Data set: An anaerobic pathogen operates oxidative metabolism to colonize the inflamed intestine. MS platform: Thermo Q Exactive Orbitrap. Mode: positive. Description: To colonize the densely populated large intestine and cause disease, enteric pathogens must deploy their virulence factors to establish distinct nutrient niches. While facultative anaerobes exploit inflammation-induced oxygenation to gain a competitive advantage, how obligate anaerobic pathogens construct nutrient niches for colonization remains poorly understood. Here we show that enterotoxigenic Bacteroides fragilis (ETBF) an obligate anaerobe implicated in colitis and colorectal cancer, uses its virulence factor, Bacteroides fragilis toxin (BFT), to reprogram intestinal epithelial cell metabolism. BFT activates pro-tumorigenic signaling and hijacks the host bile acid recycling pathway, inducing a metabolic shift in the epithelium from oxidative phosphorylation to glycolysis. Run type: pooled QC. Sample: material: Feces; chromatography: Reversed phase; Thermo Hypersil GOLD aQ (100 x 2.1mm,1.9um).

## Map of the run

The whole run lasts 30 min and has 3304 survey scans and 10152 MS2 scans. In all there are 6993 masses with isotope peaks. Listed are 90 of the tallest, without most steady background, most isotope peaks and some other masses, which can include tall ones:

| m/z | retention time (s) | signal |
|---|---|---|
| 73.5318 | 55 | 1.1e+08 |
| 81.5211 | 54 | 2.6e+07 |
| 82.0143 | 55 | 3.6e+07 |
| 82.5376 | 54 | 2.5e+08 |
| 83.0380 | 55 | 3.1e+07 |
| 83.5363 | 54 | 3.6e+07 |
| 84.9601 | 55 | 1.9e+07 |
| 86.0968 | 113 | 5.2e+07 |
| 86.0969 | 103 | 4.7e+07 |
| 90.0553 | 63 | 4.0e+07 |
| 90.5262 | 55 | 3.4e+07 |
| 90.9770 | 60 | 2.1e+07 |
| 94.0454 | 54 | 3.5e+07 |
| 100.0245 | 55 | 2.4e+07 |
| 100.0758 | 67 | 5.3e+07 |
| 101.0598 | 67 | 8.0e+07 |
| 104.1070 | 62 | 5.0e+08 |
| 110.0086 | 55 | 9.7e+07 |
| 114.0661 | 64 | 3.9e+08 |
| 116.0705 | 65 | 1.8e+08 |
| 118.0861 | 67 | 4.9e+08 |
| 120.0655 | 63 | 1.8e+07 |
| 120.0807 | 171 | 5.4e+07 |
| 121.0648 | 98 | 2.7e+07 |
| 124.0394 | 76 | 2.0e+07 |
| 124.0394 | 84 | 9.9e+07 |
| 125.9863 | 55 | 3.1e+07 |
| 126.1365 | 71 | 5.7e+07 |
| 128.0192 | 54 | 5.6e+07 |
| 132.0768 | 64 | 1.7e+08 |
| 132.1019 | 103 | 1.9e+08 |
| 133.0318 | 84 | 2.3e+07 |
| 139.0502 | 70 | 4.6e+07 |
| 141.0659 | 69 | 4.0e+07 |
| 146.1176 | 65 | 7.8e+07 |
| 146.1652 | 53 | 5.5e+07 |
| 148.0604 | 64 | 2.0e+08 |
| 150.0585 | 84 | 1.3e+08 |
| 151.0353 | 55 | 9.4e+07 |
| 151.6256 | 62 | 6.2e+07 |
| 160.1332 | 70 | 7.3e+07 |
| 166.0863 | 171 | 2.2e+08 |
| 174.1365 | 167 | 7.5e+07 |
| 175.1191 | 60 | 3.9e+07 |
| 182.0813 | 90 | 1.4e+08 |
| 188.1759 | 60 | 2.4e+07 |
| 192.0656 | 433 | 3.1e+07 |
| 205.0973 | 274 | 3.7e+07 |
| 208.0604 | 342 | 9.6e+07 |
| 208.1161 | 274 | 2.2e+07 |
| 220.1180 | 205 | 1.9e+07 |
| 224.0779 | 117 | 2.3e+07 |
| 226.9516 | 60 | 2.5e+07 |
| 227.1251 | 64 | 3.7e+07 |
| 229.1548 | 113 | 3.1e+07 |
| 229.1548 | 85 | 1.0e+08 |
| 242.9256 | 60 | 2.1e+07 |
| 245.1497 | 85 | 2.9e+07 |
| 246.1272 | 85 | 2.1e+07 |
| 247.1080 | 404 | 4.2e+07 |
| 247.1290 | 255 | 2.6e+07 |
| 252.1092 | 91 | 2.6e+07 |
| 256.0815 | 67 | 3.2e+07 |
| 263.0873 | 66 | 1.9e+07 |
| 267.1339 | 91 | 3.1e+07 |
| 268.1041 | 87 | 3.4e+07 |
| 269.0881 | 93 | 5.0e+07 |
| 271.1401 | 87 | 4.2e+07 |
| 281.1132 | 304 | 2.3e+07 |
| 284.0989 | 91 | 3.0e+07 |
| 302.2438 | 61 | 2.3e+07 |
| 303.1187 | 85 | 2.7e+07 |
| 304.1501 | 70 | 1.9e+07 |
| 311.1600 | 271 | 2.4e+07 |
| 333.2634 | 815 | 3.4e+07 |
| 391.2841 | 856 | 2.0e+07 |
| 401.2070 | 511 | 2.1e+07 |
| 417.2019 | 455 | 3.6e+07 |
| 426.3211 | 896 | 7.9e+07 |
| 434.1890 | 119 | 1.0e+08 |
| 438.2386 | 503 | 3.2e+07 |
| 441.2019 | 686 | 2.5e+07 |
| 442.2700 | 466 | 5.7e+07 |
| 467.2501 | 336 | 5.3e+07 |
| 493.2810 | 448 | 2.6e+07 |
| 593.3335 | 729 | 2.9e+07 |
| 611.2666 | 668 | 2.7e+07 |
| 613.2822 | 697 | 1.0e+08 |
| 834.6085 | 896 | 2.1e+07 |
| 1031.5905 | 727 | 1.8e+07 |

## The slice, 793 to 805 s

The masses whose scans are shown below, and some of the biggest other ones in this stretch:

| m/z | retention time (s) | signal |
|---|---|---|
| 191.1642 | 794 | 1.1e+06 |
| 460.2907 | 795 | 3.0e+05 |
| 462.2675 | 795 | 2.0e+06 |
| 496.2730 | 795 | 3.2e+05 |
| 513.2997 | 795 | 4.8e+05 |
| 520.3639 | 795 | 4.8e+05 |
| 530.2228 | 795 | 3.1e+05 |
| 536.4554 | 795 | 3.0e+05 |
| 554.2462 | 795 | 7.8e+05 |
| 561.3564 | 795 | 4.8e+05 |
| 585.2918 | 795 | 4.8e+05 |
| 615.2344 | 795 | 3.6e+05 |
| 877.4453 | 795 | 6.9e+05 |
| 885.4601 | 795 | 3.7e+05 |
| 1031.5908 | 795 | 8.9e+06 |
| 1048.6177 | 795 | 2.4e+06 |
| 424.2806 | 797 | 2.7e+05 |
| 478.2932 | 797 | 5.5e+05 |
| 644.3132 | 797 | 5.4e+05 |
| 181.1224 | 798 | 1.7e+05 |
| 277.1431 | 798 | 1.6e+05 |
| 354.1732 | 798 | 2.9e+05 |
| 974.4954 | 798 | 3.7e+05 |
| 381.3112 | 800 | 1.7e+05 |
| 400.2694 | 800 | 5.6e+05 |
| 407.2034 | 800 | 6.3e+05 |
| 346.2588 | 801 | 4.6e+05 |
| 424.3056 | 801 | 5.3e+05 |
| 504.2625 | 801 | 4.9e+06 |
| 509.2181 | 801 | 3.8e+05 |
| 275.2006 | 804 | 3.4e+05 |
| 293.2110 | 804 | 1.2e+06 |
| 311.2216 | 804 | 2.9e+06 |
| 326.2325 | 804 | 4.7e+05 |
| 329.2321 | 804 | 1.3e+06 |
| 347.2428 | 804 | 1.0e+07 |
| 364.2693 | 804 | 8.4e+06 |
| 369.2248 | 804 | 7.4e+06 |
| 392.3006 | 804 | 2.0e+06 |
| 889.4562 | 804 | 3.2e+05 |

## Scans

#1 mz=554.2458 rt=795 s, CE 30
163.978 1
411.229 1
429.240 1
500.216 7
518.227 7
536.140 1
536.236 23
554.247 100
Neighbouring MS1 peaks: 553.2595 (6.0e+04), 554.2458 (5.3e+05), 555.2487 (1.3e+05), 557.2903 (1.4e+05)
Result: Neutral losses: H2O to 536.236. Tentative formulas, best first: C27H37N3NaO8+ 0.15. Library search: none.

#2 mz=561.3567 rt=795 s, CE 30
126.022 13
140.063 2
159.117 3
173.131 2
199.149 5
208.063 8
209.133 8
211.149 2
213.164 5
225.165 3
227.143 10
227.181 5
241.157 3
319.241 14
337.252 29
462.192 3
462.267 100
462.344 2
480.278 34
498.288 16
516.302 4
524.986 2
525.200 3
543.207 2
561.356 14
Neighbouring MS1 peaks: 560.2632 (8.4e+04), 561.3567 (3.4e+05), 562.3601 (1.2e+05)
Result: Likely formula C28H49NO7S ([M+NH4]+, ion C28H53N2O7S+). (p = 0.81). Likely class: Steroids and steroid derivatives.
Chance of each structure for C28H49NO7S [M+NH4]+: CCOC1CCC2(C)C(C1)CC(O)C1C2CC(O)C2(C)C(C(C)CCC(=O)NCCS(=O)(=O)O)CCC12 (in silico) 7% | CCOC1CC2CC(O)CCC2(C)C2CC(O)C3(C)C(C(C)CCC(=O)NCCS(=O)(=O)O)CCC3C12 (in silico) 6% | something else 87%
Peak formulas, by exact mass: m/z 561.356 precursor | m/z 498.288 C26H44NO6S+ | m/z 480.278 C26H42NO5S+ | m/z 462.267 C26H40NO4S+ | m/z 337.252 C16H37N2O3S+ | m/z 319.241 C16H35N2O2S+ | m/z 227.143 C16H19O+ | m/z 213.164 C16H21+ | m/z 199.149 C15H19+ | m/z 126.022 C2H8NO3S+

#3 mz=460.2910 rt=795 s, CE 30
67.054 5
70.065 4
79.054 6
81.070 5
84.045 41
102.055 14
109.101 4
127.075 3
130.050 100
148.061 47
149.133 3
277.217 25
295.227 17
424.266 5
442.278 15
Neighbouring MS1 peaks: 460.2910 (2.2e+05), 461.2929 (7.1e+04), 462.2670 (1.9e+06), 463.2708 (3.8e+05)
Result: Likely formula C23H41NO8 ([M+H]+, ion C23H42NO8+). (p = 0.93). Likely class: Carboxylic acids and derivatives.
Peak formulas, by exact mass: m/z 295.227 C18H31O3+ | m/z 277.217 C18H29O2+ | m/z 148.061 C5H10NO4+ | m/z 130.050 C5H8NO3+ | m/z 102.055 C4H8NO2+ | m/z 84.045 C4H6NO+ | m/z 81.070 C6H9+ | m/z 79.054 C6H7+ | m/z 70.065 C4H8N+ | m/z 67.054 C5H7+

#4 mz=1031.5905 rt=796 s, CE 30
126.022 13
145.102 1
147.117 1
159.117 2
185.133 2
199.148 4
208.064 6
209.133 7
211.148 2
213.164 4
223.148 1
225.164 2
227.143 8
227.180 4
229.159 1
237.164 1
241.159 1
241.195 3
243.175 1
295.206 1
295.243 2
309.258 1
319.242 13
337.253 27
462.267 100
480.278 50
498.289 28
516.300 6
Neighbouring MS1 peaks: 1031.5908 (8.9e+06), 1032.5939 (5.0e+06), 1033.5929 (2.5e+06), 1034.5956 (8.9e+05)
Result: Ion formula C52H91N2O14S2+; adduct and structure open. (p = 1.00). Likely class: Steroids and steroid derivatives.
Peak formulas, by exact mass: m/z 516.300 C26H46NO7S+ | m/z 498.289 C26H44NO6S+ | m/z 480.278 C26H42NO5S+ | m/z 462.267 C26H40NO4S+ | m/z 227.143 C16H19O+ | m/z 213.164 C16H21+ | m/z 208.064 C7H14NO4S+ | m/z 126.022 C2H8NO3S+

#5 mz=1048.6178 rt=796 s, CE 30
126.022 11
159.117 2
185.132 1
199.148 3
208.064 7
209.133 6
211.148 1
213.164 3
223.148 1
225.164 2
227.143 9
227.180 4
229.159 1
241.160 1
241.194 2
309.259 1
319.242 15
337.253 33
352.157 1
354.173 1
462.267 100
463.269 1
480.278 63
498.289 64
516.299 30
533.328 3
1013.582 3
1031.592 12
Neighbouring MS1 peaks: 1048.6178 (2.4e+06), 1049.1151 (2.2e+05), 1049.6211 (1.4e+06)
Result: Ion formula C52H94N3O14S2+; adduct and structure open. Another ion of the same compound would help confirm this. (p = 0.98).
Peak formulas, by exact mass: m/z 1031.592 C52H91N2O14S2+ (loss of NH3) | m/z 516.299 C26H46NO7S+ | m/z 498.289 C26H44NO6S+ | m/z 480.278 C26H42NO5S+ | m/z 227.143 C16H19O+ | m/z 208.064 C7H14NO4S+ | m/z 126.022 C2H8NO3S+

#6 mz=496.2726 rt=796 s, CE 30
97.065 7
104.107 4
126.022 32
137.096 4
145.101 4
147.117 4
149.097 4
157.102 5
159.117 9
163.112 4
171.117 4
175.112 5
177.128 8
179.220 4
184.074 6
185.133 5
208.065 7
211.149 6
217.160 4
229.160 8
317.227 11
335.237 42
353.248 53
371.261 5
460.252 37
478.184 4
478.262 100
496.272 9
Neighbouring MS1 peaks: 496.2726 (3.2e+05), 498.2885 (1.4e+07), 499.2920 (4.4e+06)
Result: Ion formula C26H42NO6S+; adduct and structure open. (p = 1.00). Likely class: Steroids and steroid derivatives.
Peak formulas, by exact mass: m/z 496.272 precursor | m/z 478.262 C26H40NO5S+ (loss of H2O) | m/z 460.252 C26H38NO4S+ (loss of 2 H2O) | m/z 371.261 C21H39O3S+ | m/z 353.248 C24H33O2+ | m/z 335.237 C24H31O+ | m/z 317.227 C24H29+ | m/z 229.160 C16H21O+ | m/z 211.149 C16H19+ | m/z 208.065 C7H14NO4S+ | m/z 185.133 C14H17+ | m/z 177.128 C12H17O+ | m/z 175.112 C12H15O+ | m/z 171.117 C13H15+ | m/z 163.112 C11H15O+ | m/z 159.117 C12H15+ | m/z 157.102 C12H13+ | m/z 147.117 C11H15+ | m/z 145.101 C11H13+ | m/z 126.022 C2H8NO3S+ | m/z 97.065 C6H9O+

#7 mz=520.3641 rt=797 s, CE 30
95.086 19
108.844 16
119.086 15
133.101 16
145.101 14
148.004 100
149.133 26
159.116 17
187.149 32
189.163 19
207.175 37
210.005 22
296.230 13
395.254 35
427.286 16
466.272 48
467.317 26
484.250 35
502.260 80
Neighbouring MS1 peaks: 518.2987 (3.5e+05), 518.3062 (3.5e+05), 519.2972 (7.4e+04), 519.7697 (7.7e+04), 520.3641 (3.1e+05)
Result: Best ion formula, uncertain: C30H50NO6+. (p = 0.78).
Peak formulas, by exact mass: m/z 467.317 C30H43O4+ (loss of 2 H2O + NH3) | m/z 427.286 C27H39O4+ | m/z 207.175 C14H23O+ | m/z 189.163 C14H21+ | m/z 187.149 C14H19+ | m/z 159.116 C12H15+ | m/z 149.133 C11H17+ | m/z 145.101 C11H13+ | m/z 133.101 C10H13+ | m/z 119.086 C9H11+ | m/z 95.086 C7H11+

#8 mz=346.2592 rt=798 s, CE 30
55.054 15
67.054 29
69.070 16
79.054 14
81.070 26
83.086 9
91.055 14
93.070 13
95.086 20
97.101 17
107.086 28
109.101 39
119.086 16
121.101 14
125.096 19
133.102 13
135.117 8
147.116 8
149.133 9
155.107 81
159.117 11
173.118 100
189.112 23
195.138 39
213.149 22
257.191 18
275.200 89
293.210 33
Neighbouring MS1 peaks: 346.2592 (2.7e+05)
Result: Likely formula C18H32O5 ([M+NH4]+, ion C18H36NO5+). (p = 0.97). Likely class: Fatty Acyls.
Peak formulas, by exact mass: m/z 275.200 C18H27O2+ | m/z 257.191 C18H25O+ | m/z 213.149 C12H21O3+ | m/z 189.112 C9H17O4+ | m/z 173.118 C9H17O3+ | m/z 159.117 C12H15+ | m/z 155.107 C9H15O2+ | m/z 149.133 C11H17+ | m/z 147.116 C11H15+ | m/z 135.117 C10H15+ | m/z 133.102 C10H13+ | m/z 125.096 C8H13O+ | m/z 121.101 C9H13+ | m/z 119.086 C9H11+ | m/z 109.101 C8H13+ | m/z 107.086 C8H11+ | m/z 97.101 C7H13+ | m/z 95.086 C7H11+ | m/z 93.070 C7H9+ | m/z 91.055 C7H7+ | m/z 83.086 C6H11+ | m/z 81.070 C6H9+ | m/z 79.054 C6H7+ | m/z 69.070 C5H9+ | m/z 67.054 C5H7+ | m/z 55.054 C4H7+

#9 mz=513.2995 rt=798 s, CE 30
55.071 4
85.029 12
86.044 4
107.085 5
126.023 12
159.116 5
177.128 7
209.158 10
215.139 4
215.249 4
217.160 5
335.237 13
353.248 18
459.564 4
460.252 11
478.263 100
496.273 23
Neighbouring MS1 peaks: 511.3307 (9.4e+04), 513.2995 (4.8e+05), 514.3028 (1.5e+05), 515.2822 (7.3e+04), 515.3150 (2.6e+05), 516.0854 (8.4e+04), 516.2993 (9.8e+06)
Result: Likely formula C26H41NO6S ([M+NH4]+, ion C26H45N2O6S+). (p = 0.95). Likely class: Steroids and steroid derivatives.
Peak formulas, by exact mass: m/z 496.273 C26H42NO6S+ (loss of NH3) | m/z 478.263 C26H40NO5S+ (loss of H2O + NH3) | m/z 460.252 C26H38NO4S+ (loss of 2 H2O + NH3) | m/z 353.248 C24H33O2+ | m/z 215.249 C13H31N2+ | m/z 215.139 C10H19N2O3+ | m/z 177.128 C12H17O+ | m/z 159.116 C12H15+ | m/z 126.023 C2H8NO3S+ | m/z 107.085 C8H11+ | m/z 85.029 C4H5O2+

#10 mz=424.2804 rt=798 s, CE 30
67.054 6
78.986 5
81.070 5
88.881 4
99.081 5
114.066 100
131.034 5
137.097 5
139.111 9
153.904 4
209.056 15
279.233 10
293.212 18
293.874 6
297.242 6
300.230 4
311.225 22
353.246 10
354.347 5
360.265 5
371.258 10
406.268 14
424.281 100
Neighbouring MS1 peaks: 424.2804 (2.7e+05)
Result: Best formula C22H37N3O5 as [M+H]+; not identified further.
Peak formulas, by exact mass: m/z 424.281 precursor | m/z 371.258 C22H33N3O2+• | m/z 360.265 C21H34N3O2+ (loss of CH2O2 + H2O) | m/z 353.246 C22H31N3O+• | m/z 311.225 C21H29NO+• | m/z 297.242 C18H33O3+ | m/z 293.212 C18H29O3+ | m/z 279.233 C18H31O2+ | m/z 209.056 C9H9N2O4+ | m/z 139.111 C9H15O+ | m/z 137.097 C9H13O+ | m/z 131.034 C5H7O4+ | m/z 114.066 C4H8N3O+ | m/z 99.081 C6H11O+ | m/z 81.070 C6H9+ | m/z 67.054 C5H7+

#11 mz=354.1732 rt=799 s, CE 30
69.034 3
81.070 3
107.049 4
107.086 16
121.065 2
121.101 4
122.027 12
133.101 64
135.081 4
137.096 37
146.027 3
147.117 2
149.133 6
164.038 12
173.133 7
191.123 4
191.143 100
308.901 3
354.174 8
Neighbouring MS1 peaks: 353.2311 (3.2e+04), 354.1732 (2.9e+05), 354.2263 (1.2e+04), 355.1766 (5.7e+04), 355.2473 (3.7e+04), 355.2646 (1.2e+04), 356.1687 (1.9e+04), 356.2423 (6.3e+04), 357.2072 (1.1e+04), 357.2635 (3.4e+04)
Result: Likely formula C18H27NO4S ([M+H]+, ion C18H28NO4S+). (p = 0.83).
Peak formulas, by exact mass: m/z 354.174 precursor | m/z 191.143 C13H19O+ | m/z 173.133 C13H17+ | m/z 164.038 C5H10NO3S+ | m/z 149.133 C11H17+ | m/z 137.096 C9H13O+ | m/z 135.081 C9H11O+ | m/z 133.101 C10H13+ | m/z 122.027 C3H8NO2S+ | m/z 121.101 C9H13+ | m/z 107.086 C8H11+

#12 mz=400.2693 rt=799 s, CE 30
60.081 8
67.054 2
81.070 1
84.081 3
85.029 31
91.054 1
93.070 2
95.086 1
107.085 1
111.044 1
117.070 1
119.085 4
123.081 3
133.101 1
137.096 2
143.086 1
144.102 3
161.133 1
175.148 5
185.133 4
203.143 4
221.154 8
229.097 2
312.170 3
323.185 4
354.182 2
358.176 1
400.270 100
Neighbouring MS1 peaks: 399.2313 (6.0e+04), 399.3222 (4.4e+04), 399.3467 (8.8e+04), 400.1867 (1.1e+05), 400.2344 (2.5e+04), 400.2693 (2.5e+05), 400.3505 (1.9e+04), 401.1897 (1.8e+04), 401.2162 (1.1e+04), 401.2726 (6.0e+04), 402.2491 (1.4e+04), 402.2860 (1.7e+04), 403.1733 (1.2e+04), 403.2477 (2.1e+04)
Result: Lipid: CAR 14:2;O2 (C21H37NO6, [M+H]+).
Peak formulas, by exact mass: m/z 400.270 precursor | m/z 323.185 C18H27O5+ | m/z 221.154 C14H21O2+ | m/z 203.143 C14H19O+ | m/z 185.133 C14H17+ | m/z 175.148 C13H19+ | m/z 161.133 C12H17+ | m/z 144.102 C7H14NO2+ | m/z 137.096 C9H13O+ | m/z 123.081 C8H11O+ | m/z 119.085 C9H11+ | m/z 111.044 C6H7O2+ | m/z 107.085 C8H11+ | m/z 95.086 C7H11+ | m/z 93.070 C7H9+ | m/z 85.029 C4H5O2+ | m/z 84.081 C5H10N+ | m/z 81.070 C6H9+ | m/z 67.054 C5H7+ | m/z 60.081 C3H10N+

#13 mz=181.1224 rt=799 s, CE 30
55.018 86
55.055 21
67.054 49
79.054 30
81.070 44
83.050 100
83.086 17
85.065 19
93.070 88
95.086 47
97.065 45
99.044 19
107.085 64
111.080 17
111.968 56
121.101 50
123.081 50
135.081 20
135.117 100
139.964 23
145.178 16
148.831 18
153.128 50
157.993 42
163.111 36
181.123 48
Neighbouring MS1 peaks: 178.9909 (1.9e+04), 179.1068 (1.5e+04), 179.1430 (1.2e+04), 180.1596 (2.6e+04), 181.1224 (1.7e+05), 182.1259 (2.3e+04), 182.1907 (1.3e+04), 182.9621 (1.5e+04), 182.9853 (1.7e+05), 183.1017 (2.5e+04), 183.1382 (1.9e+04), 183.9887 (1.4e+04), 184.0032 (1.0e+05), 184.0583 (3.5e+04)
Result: Ion formula C11H17O2+; adduct and structure open. (p = 1.00).
Peak formulas, by exact mass: m/z 181.123 precursor | m/z 163.111 C11H15O+ (loss of H2O) | m/z 153.128 C10H17O+ (loss of CO) | m/z 135.117 C10H15+ (loss of CH2O2) | m/z 135.081 C9H11O+ (loss of C2H6O) | m/z 123.081 C8H11O+ (loss of C3H6O) | m/z 121.101 C9H13+ (loss of C2H4O2) | m/z 111.080 C7H11O+ (loss of C4H6O) | m/z 107.085 C8H11+ (loss of C3H6O2) | m/z 99.044 C5H7O2+ (loss of C6H10) | m/z 97.065 C6H9O+ (loss of C5H8O) | m/z 95.086 C7H11+ (loss of C4H6O2) | m/z 93.070 C7H9+ (loss of C4H8O2) | m/z 85.065 C5H9O+ (loss of C6H8O) | m/z 83.086 C6H11+ (loss of C5H6O2) | m/z 83.050 C5H7O+ (loss of C6H10O) | m/z 81.070 C6H9+ | m/z 79.054 C6H7+ | m/z 67.054 C5H7+ | m/z 55.055 C4H7+ | m/z 55.018 C3H3O+

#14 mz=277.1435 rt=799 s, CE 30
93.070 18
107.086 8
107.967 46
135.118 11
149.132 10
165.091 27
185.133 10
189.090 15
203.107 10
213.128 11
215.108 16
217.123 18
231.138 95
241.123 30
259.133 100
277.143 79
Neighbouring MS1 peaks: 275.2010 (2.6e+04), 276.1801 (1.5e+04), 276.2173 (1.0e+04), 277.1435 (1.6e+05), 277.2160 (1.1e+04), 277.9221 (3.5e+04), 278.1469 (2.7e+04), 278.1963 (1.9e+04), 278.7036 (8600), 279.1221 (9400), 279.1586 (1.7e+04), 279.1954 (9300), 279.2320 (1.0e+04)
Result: Likely formula C16H20O4 ([M+H]+, ion C16H21O4+). (p = 0.80).
Chance of each structure: CC1=C(C)C(=O)C(CCC2(C)CCC(=O)O2)=C(C)C1=O as [M+H]+ 21% | CC(=CCC1=C(C)C(=O)C(C)=C(C)C1=O)CCC(=O)O as [M+H]+ 16% | Tocopheronic acid, CC1=C(C)C(=O)C(CCC(C)(O)CCC(=O)O)=C(C)C1=O as [M+H-H2O]+ 7% | something else 56%
Peak formulas, by exact mass: m/z 277.143 precursor | m/z 259.133 C16H19O3+ (loss of H2O) | m/z 241.123 C16H17O2+ (loss of 2 H2O) | m/z 231.138 C15H19O2+ (loss of CH2O2) | m/z 217.123 C14H17O2+ (loss of C2H4O2) | m/z 213.128 C15H17O+ (loss of CH2O2 + H2O) | m/z 203.107 C13H15O2+ (loss of C3H6O2) | m/z 189.090 C12H13O2+ (loss of C4H8O2) | m/z 185.133 C14H17+ (loss of C2H4O4) | m/z 165.091 C10H13O2+ | m/z 149.132 C11H17+ | m/z 107.086 C8H11+ | m/z 93.070 C7H9+

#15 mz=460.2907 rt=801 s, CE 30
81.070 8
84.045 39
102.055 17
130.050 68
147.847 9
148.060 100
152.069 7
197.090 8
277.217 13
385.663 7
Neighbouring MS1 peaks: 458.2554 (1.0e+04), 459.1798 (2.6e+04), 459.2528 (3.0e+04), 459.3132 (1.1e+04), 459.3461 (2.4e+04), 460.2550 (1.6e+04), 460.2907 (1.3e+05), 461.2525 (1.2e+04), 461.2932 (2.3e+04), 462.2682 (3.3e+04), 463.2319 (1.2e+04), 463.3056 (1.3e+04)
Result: Likely formula C23H41NO8 ([M+H]+, ion C23H42NO8+). (p = 0.91). Likely class: Carboxylic acids and derivatives.
Peak formulas, by exact mass: m/z 277.217 C18H29O2+ | m/z 148.060 C5H10NO4+ | m/z 130.050 C5H8NO3+ | m/z 102.055 C4H8NO2+ | m/z 84.045 C4H6NO+ | m/z 81.070 C6H9+

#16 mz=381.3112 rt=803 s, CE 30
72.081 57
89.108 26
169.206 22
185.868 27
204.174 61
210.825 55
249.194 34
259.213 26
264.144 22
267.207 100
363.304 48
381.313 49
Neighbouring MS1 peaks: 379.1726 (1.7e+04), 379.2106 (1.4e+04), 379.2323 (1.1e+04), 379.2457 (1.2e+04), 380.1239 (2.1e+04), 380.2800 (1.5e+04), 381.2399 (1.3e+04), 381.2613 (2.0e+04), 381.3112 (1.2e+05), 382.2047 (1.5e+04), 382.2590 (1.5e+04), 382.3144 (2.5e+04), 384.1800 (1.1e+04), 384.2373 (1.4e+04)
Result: Best ion formula, uncertain: C22H41N2O3+. (p = 0.79).
Peak formulas, by exact mass: m/z 381.313 precursor | m/z 267.207 C15H27N2O2+ | m/z 204.174 C14H22N+ | m/z 89.108 C4H13N2+ | m/z 72.081 C4H10N+

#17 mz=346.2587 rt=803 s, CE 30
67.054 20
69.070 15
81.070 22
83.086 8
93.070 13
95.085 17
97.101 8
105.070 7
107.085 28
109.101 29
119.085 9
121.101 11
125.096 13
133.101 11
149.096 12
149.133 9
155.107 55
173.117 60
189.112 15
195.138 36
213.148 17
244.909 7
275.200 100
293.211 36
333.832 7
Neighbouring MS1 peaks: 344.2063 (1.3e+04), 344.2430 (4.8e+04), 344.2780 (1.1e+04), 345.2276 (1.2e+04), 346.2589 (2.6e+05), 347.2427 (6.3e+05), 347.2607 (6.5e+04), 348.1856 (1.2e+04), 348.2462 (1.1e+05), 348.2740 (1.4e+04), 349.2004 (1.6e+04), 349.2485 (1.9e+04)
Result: Likely formula C18H32O5 ([M+NH4]+, ion C18H36NO5+). (p = 0.96). Likely class: Fatty Acyls.
Peak formulas, by exact mass: m/z 293.211 C18H29O3+ (loss of 2 H2O + NH3) | m/z 275.200 C18H27O2+ | m/z 213.148 C12H21O3+ | m/z 189.112 C9H17O4+ | m/z 173.117 C9H17O3+ | m/z 155.107 C9H15O2+ | m/z 149.133 C11H17+ | m/z 149.096 C10H13O+ | m/z 133.101 C10H13+ | m/z 125.096 C8H13O+ | m/z 121.101 C9H13+ | m/z 119.085 C9H11+ | m/z 109.101 C8H13+ | m/z 107.085 C8H11+ | m/z 105.070 C8H9+ | m/z 97.101 C7H13+ | m/z 95.085 C7H11+ | m/z 93.070 C7H9+ | m/z 83.086 C6H11+ | m/z 81.070 C6H9+ | m/z 69.070 C5H9+ | m/z 67.054 C5H7+

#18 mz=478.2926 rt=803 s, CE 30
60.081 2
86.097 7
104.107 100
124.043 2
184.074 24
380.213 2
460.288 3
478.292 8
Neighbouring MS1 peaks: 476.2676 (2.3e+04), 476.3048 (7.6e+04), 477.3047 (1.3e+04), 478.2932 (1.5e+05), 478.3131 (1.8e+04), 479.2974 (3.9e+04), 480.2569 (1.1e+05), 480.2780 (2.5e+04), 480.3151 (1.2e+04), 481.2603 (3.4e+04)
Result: Likely formula C23H44NO7P ([M+H]+, ion C23H45NO7P+). (p = 0.85). Likely class: Glycerophospholipids.
Peak formulas, by exact mass: m/z 478.292 precursor | m/z 184.074 C5H15NO4P+ | m/z 104.107 C5H14NO+ | m/z 86.097 C5H12N+

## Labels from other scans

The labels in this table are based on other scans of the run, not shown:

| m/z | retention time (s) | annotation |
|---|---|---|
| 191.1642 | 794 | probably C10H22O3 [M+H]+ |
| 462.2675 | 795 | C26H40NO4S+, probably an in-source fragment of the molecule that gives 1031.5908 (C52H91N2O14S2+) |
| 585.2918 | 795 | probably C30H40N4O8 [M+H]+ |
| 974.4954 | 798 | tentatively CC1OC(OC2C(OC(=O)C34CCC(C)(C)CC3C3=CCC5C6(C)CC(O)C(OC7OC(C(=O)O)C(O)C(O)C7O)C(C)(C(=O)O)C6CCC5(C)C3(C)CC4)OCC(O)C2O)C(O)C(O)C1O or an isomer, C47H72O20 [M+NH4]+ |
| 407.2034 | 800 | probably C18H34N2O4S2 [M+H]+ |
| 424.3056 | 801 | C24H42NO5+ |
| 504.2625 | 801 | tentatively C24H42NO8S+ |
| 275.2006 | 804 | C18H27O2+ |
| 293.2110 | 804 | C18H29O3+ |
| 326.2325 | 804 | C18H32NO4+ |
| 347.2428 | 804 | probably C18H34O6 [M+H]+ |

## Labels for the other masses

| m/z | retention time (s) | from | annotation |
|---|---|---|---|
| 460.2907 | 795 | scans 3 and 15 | probably C23H41NO8 [M+H]+ |
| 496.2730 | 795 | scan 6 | C26H42NO6S+ |
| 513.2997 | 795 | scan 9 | probably C26H41NO6S [M+NH4]+ |
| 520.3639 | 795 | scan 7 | tentatively C30H50NO6+ |
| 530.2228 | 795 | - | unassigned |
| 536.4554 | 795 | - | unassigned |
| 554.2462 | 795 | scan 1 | unassigned |
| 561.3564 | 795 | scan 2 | probably C28H49NO7S [M+NH4]+ |
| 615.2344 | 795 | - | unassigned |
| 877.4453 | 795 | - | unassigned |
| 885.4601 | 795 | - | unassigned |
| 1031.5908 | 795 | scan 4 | C52H91N2O14S2+ |
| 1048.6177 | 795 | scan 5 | probably C52H94N3O14S2+ |
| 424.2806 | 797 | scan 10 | probably C22H37N3O5 [M+H]+ |
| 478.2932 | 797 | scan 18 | probably C23H44NO7P [M+H]+ |
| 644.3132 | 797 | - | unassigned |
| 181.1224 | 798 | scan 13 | C11H17O2+ |
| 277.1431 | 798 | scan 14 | probably C16H20O4 [M+H]+ |
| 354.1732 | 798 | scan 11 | probably C18H27NO4S [M+H]+ |
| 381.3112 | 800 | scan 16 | tentatively C22H41N2O3+ |
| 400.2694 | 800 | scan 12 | CAR 14:2;O2, C21H37NO6 [M+H]+ |
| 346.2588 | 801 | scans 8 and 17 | probably C18H32O5 [M+NH4]+ |
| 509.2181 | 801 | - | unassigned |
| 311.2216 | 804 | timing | probably [M+H-2H2O]+ of the molecule that gives 347.2428 (C18H34O6) |
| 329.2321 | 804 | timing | probably [M+H-H2O]+ of the molecule that gives 347.2428 (C18H34O6) |
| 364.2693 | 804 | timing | probably [M+NH4]+ of the molecule that gives 347.2428 (C18H34O6) |
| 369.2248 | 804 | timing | probably [M+Na]+ of the molecule that gives 347.2428 (C18H34O6) |
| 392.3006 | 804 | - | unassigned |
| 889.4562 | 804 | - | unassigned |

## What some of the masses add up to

- At 804 s, 5 masses probably come from one molecule, C18H34O6: 347.2428 [M+H]+, 369.2248 [M+Na]+, 364.2693 [M+NH4]+, 329.2321 [M+H-H2O]+ and 311.2216 [M+H-2H2O]+.